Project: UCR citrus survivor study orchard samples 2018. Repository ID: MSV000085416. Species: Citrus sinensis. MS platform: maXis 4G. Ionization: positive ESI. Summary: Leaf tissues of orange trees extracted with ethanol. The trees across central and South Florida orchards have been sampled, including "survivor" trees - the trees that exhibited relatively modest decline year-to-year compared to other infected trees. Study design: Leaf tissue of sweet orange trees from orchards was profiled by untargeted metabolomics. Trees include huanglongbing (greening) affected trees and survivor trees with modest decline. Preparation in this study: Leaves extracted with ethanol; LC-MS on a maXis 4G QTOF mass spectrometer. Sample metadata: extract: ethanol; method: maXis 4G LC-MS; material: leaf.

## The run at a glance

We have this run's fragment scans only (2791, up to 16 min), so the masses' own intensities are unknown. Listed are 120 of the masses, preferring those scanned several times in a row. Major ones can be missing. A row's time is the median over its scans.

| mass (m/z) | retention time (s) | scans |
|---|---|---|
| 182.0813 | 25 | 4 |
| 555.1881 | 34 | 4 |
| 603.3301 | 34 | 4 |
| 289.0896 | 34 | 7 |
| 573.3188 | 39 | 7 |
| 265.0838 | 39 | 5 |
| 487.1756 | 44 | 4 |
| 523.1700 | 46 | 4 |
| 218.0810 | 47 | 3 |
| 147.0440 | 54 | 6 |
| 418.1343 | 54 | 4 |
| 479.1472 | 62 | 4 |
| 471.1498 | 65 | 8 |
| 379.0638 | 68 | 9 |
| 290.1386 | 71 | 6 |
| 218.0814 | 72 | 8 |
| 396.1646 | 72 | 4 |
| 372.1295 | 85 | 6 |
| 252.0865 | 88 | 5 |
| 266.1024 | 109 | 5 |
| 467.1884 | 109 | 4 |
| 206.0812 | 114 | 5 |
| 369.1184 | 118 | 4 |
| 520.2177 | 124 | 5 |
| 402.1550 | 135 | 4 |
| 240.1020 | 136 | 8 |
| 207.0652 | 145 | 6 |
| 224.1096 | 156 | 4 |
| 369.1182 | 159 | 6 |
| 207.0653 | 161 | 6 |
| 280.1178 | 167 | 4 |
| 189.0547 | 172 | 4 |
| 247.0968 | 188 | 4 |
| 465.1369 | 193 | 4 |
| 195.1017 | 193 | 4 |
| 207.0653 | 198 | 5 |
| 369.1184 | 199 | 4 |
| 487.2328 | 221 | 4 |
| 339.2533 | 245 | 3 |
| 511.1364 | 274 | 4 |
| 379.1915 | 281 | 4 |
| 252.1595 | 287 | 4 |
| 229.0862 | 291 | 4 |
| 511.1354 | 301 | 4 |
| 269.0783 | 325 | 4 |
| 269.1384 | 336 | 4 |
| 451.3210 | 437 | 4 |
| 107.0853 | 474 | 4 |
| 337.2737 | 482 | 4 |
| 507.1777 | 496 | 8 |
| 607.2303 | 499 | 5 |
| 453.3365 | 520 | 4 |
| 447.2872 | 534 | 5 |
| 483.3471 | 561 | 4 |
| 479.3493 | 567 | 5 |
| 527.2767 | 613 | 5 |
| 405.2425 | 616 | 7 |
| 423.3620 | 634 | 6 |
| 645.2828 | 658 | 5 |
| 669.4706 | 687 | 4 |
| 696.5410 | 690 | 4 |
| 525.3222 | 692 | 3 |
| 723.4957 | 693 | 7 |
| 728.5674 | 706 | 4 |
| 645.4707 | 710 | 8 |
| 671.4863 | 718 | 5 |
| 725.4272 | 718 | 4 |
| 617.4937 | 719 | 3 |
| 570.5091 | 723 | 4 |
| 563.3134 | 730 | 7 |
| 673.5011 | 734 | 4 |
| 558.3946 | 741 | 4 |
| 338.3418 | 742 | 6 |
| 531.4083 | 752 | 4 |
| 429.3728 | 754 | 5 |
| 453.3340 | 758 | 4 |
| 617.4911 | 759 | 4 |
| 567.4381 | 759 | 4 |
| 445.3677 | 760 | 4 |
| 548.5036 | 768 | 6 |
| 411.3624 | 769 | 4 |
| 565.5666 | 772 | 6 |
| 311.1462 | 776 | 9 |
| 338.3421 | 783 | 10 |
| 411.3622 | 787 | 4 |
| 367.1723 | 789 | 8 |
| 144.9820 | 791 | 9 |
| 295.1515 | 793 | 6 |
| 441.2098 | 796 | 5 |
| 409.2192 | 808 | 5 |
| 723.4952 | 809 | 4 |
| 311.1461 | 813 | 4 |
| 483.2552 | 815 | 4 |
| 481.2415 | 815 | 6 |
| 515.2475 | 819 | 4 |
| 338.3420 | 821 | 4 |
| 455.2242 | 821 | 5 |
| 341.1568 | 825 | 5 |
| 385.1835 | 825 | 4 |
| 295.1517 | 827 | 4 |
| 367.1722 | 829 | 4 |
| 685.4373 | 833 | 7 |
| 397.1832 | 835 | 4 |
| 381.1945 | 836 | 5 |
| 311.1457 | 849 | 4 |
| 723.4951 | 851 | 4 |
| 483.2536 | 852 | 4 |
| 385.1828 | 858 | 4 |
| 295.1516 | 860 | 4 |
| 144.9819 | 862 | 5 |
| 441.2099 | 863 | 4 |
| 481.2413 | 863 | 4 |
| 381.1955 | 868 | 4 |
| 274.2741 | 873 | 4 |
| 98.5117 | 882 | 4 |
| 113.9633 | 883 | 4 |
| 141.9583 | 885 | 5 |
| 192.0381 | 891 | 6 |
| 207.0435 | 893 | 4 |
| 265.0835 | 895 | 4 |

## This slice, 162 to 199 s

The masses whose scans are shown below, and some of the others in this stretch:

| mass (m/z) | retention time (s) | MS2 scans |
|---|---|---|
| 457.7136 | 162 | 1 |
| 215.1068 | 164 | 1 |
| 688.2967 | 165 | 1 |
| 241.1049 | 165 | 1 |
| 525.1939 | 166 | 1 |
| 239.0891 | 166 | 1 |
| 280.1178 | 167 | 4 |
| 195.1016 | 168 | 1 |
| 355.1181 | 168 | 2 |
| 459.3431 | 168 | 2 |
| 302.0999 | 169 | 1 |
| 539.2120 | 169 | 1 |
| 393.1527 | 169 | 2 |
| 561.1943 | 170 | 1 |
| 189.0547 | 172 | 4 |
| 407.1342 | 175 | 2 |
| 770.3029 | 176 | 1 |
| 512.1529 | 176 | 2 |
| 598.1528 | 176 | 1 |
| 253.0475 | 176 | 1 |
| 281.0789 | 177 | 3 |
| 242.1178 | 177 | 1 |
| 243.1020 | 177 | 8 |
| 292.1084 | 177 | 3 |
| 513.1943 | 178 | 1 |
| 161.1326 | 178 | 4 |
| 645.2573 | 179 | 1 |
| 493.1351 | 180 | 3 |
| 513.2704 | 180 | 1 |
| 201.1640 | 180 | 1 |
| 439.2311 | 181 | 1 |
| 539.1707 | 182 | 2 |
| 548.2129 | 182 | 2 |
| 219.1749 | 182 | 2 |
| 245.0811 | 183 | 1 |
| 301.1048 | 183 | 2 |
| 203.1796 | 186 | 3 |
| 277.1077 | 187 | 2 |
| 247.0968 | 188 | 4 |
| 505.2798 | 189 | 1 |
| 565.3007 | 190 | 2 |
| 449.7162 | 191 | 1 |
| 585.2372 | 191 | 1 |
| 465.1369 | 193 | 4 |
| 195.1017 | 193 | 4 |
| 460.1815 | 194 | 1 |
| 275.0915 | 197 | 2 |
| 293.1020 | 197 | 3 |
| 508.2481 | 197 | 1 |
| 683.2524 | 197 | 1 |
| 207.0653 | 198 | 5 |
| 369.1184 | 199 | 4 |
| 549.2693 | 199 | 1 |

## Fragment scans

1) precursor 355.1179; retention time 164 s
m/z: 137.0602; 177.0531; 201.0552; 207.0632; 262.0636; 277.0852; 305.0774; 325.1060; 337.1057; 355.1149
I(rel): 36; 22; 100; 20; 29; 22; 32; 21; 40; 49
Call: The ion is C20H19O6+.

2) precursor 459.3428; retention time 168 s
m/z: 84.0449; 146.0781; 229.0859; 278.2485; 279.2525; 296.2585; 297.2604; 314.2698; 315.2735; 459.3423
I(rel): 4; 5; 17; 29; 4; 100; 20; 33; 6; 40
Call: Ion C24H47N2O6+, likely [M+H]+ of C24H46N2O6; structure open. Confidence 0.95.
Annotated peaks: 84.0449 C4H6NO+; 229.0859 C14H13O3+; 278.2485 C18H32NO+; 296.2585 C18H34NO2+; 314.2698 C18H36NO3+; 459.3423 precursor

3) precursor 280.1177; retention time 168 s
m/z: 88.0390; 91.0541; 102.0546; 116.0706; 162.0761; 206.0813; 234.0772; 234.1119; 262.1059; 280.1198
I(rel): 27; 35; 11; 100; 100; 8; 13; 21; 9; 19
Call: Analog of N-Phenylacetylglutamic acid (O=C(O)CCC(NC(=O)Cc1ccccc1)C(=O)O); mass difference +14.0157, +CH2. Likely C14H17NO5, observed as [M+H]+. Probably one more CH2 (methylated form or homolog); the site is not known. The link is tentative.
Annotated peaks: 88.0390 C3H6NO2+; 91.0541 C7H7+; 102.0546 C4H8NO2+; 116.0706 C5H10NO2+; 162.0761 C6H12NO4+; 206.0813 C11H12NO3+ (loss of C3H6O2); 234.1119 C13H16NO3+ (loss of CH2O2); 262.1059 C14H16NO4+ (loss of H2O); 280.1198 precursor

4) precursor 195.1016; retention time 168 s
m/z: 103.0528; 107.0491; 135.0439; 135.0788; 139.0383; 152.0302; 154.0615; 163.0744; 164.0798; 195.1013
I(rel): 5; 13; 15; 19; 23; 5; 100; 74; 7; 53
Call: Tentative formulas, best first: C11H15O3+ 0.78. The first would be C11H14O3 as [M+H]+. Assuming C11H15O3+: assigned product ions: 163.0744 C10H11O2+, 139.0383 C7H7O3+, 135.0439 C8H7O2+, 107.0491 C7H7O+. Mass differences fit CH4O to 163.0744, C4H8 to 139.0383.

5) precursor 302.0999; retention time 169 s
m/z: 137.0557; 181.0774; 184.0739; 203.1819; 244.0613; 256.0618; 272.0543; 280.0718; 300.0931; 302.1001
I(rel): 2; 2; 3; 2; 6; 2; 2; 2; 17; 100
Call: Elutes with scan 3, and together they fit one molecule, C14H17NO5, as [M+H]+ there and [M+Na]+ here. The ion is then C14H17NNaO5+.

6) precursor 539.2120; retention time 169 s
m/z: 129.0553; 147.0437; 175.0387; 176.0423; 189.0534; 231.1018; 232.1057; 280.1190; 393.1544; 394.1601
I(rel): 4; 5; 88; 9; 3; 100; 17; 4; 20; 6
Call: Ion C26H35O12+, likely [M+H]+ of C26H34O12; structure open. Confidence 0.96.
Annotated peaks: 147.0437 C9H7O2+; 175.0387 C10H7O3+; 231.1018 C14H15O3+; 393.1544 C20H25O8+
Ranked candidates for C26H34O12 [M+H]+: CC(C)=CCc1c(OC2OC(COC3OC(C)C(O)C(O)C3O)C(O)C(O)C2O)ccc2ccc(=O)oc12 (in silico) (0.18); not listed (0.82)

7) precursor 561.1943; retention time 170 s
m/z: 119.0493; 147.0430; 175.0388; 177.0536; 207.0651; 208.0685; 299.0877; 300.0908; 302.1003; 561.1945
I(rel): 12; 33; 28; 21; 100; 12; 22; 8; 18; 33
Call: Comes out with scan 6, and together they fit one molecule, C26H34O12, as [M+H]+ there and [M+Na]+ here. The ion is then C26H34NaO12+.
Annotated peaks: 119.0493 C8H7O+; 147.0430 C9H7O2+; 175.0388 C10H7O3+; 177.0536 C10H9O3+; 207.0651 C11H11O4+; 299.0877 C15H16NaO5+; 302.1003 C13H18O8+•; 561.1945 precursor

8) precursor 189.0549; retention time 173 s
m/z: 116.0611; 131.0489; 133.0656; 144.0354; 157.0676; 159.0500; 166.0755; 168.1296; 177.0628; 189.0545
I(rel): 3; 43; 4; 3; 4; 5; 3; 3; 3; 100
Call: Ion C11H9O3+, likely [M+H]+ of C11H8O3; structure open. Confidence 0.82.
Annotated peaks: 131.0489 C9H7O+ (loss of C2H2O2); 189.0545 precursor

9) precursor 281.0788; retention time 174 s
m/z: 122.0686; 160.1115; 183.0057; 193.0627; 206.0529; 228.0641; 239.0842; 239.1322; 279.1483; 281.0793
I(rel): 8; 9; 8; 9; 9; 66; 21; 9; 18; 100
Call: Best ion formula, uncertain: C15H14NaO4+. A better scan would help confirm this.

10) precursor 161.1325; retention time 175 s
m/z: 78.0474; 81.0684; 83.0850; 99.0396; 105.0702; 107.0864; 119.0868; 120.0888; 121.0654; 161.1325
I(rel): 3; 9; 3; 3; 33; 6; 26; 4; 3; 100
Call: The ion is C12H17+. A better scan would help confirm this.

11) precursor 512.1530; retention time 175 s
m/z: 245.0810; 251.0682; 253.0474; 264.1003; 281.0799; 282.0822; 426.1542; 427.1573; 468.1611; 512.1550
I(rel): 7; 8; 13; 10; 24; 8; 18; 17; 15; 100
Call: Mass differences fit CO2 to 468.1611.

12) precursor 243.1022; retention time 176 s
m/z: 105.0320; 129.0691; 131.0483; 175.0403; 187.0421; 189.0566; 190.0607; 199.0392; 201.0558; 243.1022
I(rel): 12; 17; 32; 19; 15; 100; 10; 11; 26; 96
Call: Best ion formula, uncertain: C15H15O3+. A better scan would help confirm this.

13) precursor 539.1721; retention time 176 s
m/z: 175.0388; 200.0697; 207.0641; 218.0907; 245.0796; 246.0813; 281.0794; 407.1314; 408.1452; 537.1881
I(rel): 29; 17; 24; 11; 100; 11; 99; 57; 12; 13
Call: Tentative formulas, best first: C28H26F3N4O2S+ 0.18.

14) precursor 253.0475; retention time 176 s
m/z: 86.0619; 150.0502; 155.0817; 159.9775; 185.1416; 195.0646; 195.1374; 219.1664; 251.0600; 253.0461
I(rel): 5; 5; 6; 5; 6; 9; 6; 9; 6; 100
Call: The ion is C13H10NaO4+. Another ion of the same compound would help confirm this.

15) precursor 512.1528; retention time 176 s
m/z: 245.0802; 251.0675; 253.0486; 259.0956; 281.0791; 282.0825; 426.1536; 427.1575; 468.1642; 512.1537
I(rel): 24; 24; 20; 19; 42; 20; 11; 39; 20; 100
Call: Ion C24H27NNaO10+, likely [M+Na]+ of C24H27NO10; structure open. A better scan would help confirm this. Confidence 0.77.
Annotated peaks: 245.0802 C14H13O4+; 251.0675 C14H12NaO3+; 253.0486 C15H9O4+; 259.0956 C15H15O4+; 426.1536 C23H24NO7+ (loss of CH3NaO3); 512.1537 precursor

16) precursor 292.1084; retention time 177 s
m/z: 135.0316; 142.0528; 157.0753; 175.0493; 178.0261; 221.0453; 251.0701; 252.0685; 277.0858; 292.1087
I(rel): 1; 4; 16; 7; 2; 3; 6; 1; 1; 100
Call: Best ion formula, uncertain: C17H14N3O2+. Confidence 0.65.
Annotated peaks: 142.0528 C9H6N2+•; 157.0753 C10H9N2+; 175.0493 C9H7N2O2+; 292.1087 precursor

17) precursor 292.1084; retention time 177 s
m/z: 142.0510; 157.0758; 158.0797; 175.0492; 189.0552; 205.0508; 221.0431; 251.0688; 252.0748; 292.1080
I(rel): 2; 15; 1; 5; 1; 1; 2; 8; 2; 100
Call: Best ion formula, uncertain: C17H14N3O2+. A better scan would help confirm this. Confidence 0.76.
Annotated peaks: 157.0758 C10H9N2+; 175.0492 C9H7N2O2+; 251.0688 C14H9N3O2+•; 292.1080 precursor

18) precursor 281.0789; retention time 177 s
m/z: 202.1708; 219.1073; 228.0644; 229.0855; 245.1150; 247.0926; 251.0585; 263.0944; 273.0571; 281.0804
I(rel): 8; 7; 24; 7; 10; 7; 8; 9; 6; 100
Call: Unknown.

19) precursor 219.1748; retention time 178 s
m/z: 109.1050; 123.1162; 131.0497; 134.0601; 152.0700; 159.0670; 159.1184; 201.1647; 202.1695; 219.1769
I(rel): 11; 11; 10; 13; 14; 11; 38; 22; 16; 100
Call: Mass differences fit H2O to 201.1647. By mass alone: 123.1162 C9H15+.

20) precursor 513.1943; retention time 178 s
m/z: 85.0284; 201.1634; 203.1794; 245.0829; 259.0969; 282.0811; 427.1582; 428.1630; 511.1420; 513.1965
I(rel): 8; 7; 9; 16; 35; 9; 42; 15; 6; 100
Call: By mass alone: 85.0284 C4H5O2+.

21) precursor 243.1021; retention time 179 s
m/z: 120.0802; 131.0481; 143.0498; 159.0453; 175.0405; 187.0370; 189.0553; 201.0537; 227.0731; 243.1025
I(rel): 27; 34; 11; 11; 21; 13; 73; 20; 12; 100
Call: Mass differences fit C3H6 to 201.0537. By mass alone: 120.0802 C8H10N+. Possible markers: 120.0802 (phenylalanine immonium).

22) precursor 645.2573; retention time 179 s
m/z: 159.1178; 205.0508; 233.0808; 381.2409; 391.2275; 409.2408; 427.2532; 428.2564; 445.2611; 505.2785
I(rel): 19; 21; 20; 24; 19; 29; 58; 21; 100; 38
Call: Best ion formula, uncertain: C30H45O13S+. A better scan would help confirm this. Confidence 0.62.
Annotated peaks: 233.0808 C13H13O4+; 381.2409 C25H33O3+; 427.2532 C19H39O10+; 445.2611 C23H41O6S+; 505.2785 C28H41O8+

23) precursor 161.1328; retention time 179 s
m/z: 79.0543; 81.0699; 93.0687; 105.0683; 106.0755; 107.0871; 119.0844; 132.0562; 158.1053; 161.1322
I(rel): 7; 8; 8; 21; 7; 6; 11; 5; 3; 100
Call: The ion is C12H17+. A better scan would help confirm this.

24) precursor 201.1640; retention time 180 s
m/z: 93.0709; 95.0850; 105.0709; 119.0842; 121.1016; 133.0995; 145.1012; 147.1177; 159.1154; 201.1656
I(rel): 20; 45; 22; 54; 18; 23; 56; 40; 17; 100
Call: Mass differences fit C4H8 to 145.1012. By mass alone: 145.1012 C11H13+, 121.1016 C9H13+, 95.0850 C7H11+.

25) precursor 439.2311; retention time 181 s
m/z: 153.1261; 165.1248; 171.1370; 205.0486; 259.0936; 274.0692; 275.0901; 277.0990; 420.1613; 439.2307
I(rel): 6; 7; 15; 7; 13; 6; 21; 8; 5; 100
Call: No annotation.

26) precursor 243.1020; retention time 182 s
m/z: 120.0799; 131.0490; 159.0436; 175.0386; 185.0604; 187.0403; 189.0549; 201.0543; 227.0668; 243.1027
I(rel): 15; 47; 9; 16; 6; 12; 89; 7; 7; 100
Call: Tentative formulas, best first: C15H15O3+ 0.80. Assuming C15H15O3+: fragment formulas: 201.0543 C12H9O3+, 189.0549 C11H9O3+, 175.0386 C10H7O3+, 159.0436 C10H7O2+, 131.0490 C9H7O+. Mass differences fit C5H8 to 175.0386.

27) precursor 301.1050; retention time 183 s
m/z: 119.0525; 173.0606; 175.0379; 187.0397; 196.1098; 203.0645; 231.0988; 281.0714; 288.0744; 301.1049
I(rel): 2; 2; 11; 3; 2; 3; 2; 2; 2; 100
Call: Best ion formula, uncertain: C15H18NaO5+.

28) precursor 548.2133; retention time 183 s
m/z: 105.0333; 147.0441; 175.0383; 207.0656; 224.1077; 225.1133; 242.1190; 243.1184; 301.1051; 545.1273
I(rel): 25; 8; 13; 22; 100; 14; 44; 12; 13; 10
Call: Best ion formula, uncertain: C27H34NO11+.

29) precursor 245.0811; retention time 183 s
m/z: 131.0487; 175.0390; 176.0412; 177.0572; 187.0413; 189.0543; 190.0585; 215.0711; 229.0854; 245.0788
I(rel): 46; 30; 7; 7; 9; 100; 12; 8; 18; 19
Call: The ion is C14H13O4+. Possibly formed in the source. Confidence 1.00.
Annotated peaks: 131.0487 C9H7O+; 175.0390 C10H7O3+ (loss of C4H6O); 189.0543 C11H9O3+ (loss of C3H4O); 245.0788 precursor

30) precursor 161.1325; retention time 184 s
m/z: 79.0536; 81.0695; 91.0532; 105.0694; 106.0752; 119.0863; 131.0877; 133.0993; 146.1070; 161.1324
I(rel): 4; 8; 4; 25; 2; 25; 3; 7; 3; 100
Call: The ion is C12H17+. A better scan would help confirm this. Confidence 0.98.
Annotated peaks: 79.0536 C6H7+ (loss of C6H10); 81.0695 C6H9+ (loss of C6H8); 91.0532 C7H7+ (loss of C5H10); 105.0694 C8H9+ (loss of C4H8); 119.0863 C9H11+ (loss of C3H6); 161.1324 precursor
Ranked candidates for C12H18O [M+H-H2O]+: 1-ethenyl-2-methyl-5-prop-1-en-2-ylcyclohex-2-en-1-ol, C=CC1(O)CC(C(=C)C)CC=C1C (0.12); CC1(C)C2CC=C(C3(O)CC3)C1C2 (0.06); 3-(6,6-dimethyl-2-bicyclo[3.1.1]hept-2-enyl)prop-2-en-1-ol, CC1(C)C2CC=C(C=CCO)C1C2 (0.03); 4,7-dimethyl-2,3,4,4a,5,6-hexahydronaphthalen-2-ol, CC1=CC2=CC(O)CC(C)C2CC1 (0.03); not listed (0.76)

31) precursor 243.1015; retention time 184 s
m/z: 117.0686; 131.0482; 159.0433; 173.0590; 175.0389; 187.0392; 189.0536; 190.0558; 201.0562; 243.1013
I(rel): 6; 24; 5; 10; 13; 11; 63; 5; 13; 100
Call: The ion is C15H15O3+. Confidence 1.00.
Annotated peaks: 131.0482 C9H7O+; 159.0433 C10H7O2+ (loss of C5H8O); 173.0590 C11H9O2+ (loss of C4H6O); 175.0389 C10H7O3+ (loss of C5H8); 187.0392 C11H7O3+ (loss of C4H8); 189.0536 C11H9O3+ (loss of C4H6); 243.1013 precursor

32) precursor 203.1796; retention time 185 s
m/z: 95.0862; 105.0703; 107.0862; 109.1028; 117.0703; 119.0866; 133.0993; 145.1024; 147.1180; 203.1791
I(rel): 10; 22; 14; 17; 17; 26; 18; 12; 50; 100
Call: The ion is C15H23+.

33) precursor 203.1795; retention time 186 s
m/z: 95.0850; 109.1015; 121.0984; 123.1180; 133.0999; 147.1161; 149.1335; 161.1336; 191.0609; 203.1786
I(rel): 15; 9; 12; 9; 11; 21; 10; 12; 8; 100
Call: The ion is C15H23+.

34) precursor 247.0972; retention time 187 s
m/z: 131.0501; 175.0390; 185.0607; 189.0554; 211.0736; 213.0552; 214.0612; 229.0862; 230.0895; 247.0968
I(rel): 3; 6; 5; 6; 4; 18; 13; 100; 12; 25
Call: [M+H]+ of C14H14O4; a weak lead is columbianetin, CC(C)(O)C1Cc2c(ccc3ccc(=O)oc23)O1 or something close to it. A better scan would help confirm this. Confidence 0.59.
Annotated peaks: 175.0390 C10H7O3+ (loss of C4H8O); 213.0552 C13H9O3+; 214.0612 C13H10O3+•; 229.0862 C14H13O3+ (loss of H2O); 247.0968 precursor
Ranked candidates for C14H14O4 [M+H]+: columbianetin, CC(C)(O)C1Cc2c(ccc3ccc(=O)oc23)O1 (0.27); CC1(C)Oc2ccc3ccc(=O)oc3c2CC1O (0.06); Marmesin, CC(C)(O)C1Cc2cc3ccc(=O)oc3cc2O1 (0.05); not listed (0.62)

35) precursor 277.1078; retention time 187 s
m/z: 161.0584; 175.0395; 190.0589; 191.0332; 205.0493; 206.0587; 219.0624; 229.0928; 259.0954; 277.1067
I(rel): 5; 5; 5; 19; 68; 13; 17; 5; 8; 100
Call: Ion C15H17O5+, likely [M+H]+ of C15H16O5; structure open. Confidence 0.85.
Annotated peaks: 161.0584 C10H9O2+; 175.0395 C10H7O3+; 191.0332 C10H7O4+ (loss of C5H10O); 205.0493 C11H9O4+ (loss of C4H8O); 259.0954 C15H15O4+ (loss of H2O); 277.1067 precursor
Ranked candidates for C15H16O5 [M+H]+: 5-De-O-methyltoddanol, C=C(C)C(O)Cc1c(OC)cc2oc(=O)ccc2c1O (0.23); 6-(1,2-dihydroxy-3-methylbut-3-enyl)-7-methoxychromen-2-one, C=C(C)C(O)C(O)c1cc2ccc(=O)oc2cc1OC (0.13); not listed (0.64)

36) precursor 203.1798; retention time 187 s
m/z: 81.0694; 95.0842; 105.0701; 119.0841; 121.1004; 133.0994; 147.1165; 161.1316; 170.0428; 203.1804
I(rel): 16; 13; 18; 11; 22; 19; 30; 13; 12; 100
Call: The ion is C15H23+.

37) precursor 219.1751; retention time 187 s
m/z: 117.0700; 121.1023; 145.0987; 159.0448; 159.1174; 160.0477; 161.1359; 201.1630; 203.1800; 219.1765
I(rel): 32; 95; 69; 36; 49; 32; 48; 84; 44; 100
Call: Mass differences fit H2O to 201.1630. By mass alone: 117.0700 C9H9+.

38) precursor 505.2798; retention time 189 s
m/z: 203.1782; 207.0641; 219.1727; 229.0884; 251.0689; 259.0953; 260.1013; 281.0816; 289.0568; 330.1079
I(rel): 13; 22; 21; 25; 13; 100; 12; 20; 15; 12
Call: Best ion formula, uncertain: C28H41O8+. A better scan would help confirm this. Confidence 0.86.
Annotated peaks: 203.1782 C15H23+; 207.0641 C11H11O4+; 251.0689 C16H11O3+; 259.0953 C15H15O4+; 330.1079 C18H18O6+•

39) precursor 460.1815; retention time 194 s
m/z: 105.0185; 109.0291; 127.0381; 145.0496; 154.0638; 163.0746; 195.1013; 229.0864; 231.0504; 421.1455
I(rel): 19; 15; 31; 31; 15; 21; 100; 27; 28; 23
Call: Ion C20H30NO11+, likely [M+NH4]+ of C20H26O11; structure open. Confidence 0.88.
Annotated peaks: 105.0185 C3H5O4+; 109.0291 C6H5O2+; 127.0381 C6H7O3+; 145.0496 C6H9O4+; 163.0746 C10H11O2+; 195.1013 C11H15O3+; 229.0864 C14H13O3+; 231.0504 C9H11O7+

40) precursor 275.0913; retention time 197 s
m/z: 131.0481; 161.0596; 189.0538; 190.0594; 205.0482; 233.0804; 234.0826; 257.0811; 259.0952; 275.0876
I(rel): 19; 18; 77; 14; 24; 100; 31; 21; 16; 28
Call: The ion is C15H15O5+. Another ion of the same compound would help confirm this. Confidence 0.92.
Annotated peaks: 131.0481 C9H7O+; 161.0596 C10H9O2+; 189.0538 C11H9O3+ (loss of C4H6O2); 205.0482 C11H9O4+ (loss of C4H6O); 233.0804 C13H13O4+ (loss of C2H2O); 257.0811 C15H13O4+ (loss of H2O); 275.0876 precursor

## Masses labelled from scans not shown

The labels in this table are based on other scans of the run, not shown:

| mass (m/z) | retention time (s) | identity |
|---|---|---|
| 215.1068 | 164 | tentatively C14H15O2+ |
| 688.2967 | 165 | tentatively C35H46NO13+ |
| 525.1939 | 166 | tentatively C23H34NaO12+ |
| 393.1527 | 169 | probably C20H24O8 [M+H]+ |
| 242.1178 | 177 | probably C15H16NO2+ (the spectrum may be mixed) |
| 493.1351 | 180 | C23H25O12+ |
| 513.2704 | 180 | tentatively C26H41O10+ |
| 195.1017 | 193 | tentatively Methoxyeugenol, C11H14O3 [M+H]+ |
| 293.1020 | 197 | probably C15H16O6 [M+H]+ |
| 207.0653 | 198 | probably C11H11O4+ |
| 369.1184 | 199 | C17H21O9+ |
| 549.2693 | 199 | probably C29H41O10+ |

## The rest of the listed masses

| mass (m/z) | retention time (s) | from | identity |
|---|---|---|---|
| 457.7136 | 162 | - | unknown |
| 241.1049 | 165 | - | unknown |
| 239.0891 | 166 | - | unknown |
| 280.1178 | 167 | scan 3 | probably C14H17NO5 [M+H]+ |
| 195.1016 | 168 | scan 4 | unknown |
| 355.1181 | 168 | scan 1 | probably C20H19O6+ |
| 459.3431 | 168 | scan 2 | probably C24H46N2O6 [M+H]+ |
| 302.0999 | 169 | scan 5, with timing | probably [M+Na]+ of the molecule that gives 280.1178 (C14H17NO5) |
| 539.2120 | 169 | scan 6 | probably C26H34O12 [M+H]+ |
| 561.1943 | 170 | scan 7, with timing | probably [M+Na]+ of the molecule that gives 539.2120 (C26H34O12) |
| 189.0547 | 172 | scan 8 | probably C11H8O3 [M+H]+ |
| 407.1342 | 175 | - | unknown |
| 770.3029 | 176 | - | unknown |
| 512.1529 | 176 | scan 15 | probably C24H27NO10 [M+Na]+ |
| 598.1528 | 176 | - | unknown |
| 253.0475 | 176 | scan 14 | probably C13H10NaO4+ |
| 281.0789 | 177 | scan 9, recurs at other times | tentatively C15H14NaO4+ (perhaps background, or a peak's tail) |
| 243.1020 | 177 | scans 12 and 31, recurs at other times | tentatively C15H15O3+ (perhaps background, or a peak's tail) |
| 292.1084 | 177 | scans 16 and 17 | tentatively C17H14N3O2+ |
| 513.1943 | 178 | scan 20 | unknown |
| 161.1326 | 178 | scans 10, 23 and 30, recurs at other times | probably C12H17+ (perhaps background, or a peak's tail) |
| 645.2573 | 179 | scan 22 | tentatively C30H45O13S+ |
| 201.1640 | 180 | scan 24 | unknown |
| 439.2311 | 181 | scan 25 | unknown |
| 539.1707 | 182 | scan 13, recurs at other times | unknown (perhaps background, or a peak's tail) |
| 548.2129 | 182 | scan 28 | tentatively C27H34NO11+ |
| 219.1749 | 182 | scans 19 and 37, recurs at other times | unknown (perhaps background, or a peak's tail) |
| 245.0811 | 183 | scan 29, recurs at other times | C14H13O4+ (perhaps background, or a peak's tail) |
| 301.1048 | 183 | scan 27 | tentatively C15H18NaO5+ |
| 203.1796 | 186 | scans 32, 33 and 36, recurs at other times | probably C15H23+ (perhaps background, or a peak's tail) |
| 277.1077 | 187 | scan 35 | probably C15H16O5 [M+H]+ |
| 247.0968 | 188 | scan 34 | tentatively columbianetin or an isomer, C14H14O4 [M+H]+ |
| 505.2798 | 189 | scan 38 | tentatively C28H41O8+ |
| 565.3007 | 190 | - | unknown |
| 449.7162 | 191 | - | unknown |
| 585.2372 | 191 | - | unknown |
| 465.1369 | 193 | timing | probably [M+Na]+ of the molecule that gives 460.1815 (C20H26O11) |
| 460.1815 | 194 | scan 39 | probably C20H26O11 [M+NH4]+ |
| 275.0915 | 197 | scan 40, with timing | probably [M+H-H2O]+ of the molecule that gives 293.1020 (C15H16O6) |
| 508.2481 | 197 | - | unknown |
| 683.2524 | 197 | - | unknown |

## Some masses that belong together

- At 167 s, 2 masses probably come from one molecule, C14H17NO5: 280.1178 [M+H]+ and 302.0999 [M+Na]+.
- At 169 s, 2 masses probably come from one molecule, C26H34O12: 539.2120 [M+H]+ and 561.1943 [M+Na]+.
- At 194 s, 2 masses probably come from one molecule, C20H26O11: 460.1815 [M+NH4]+ and 465.1369 [M+Na]+.
- At 197 s, 2 masses probably come from one molecule, C15H16O6: 293.1020 [M+H]+ and 275.0915 [M+H-H2O]+.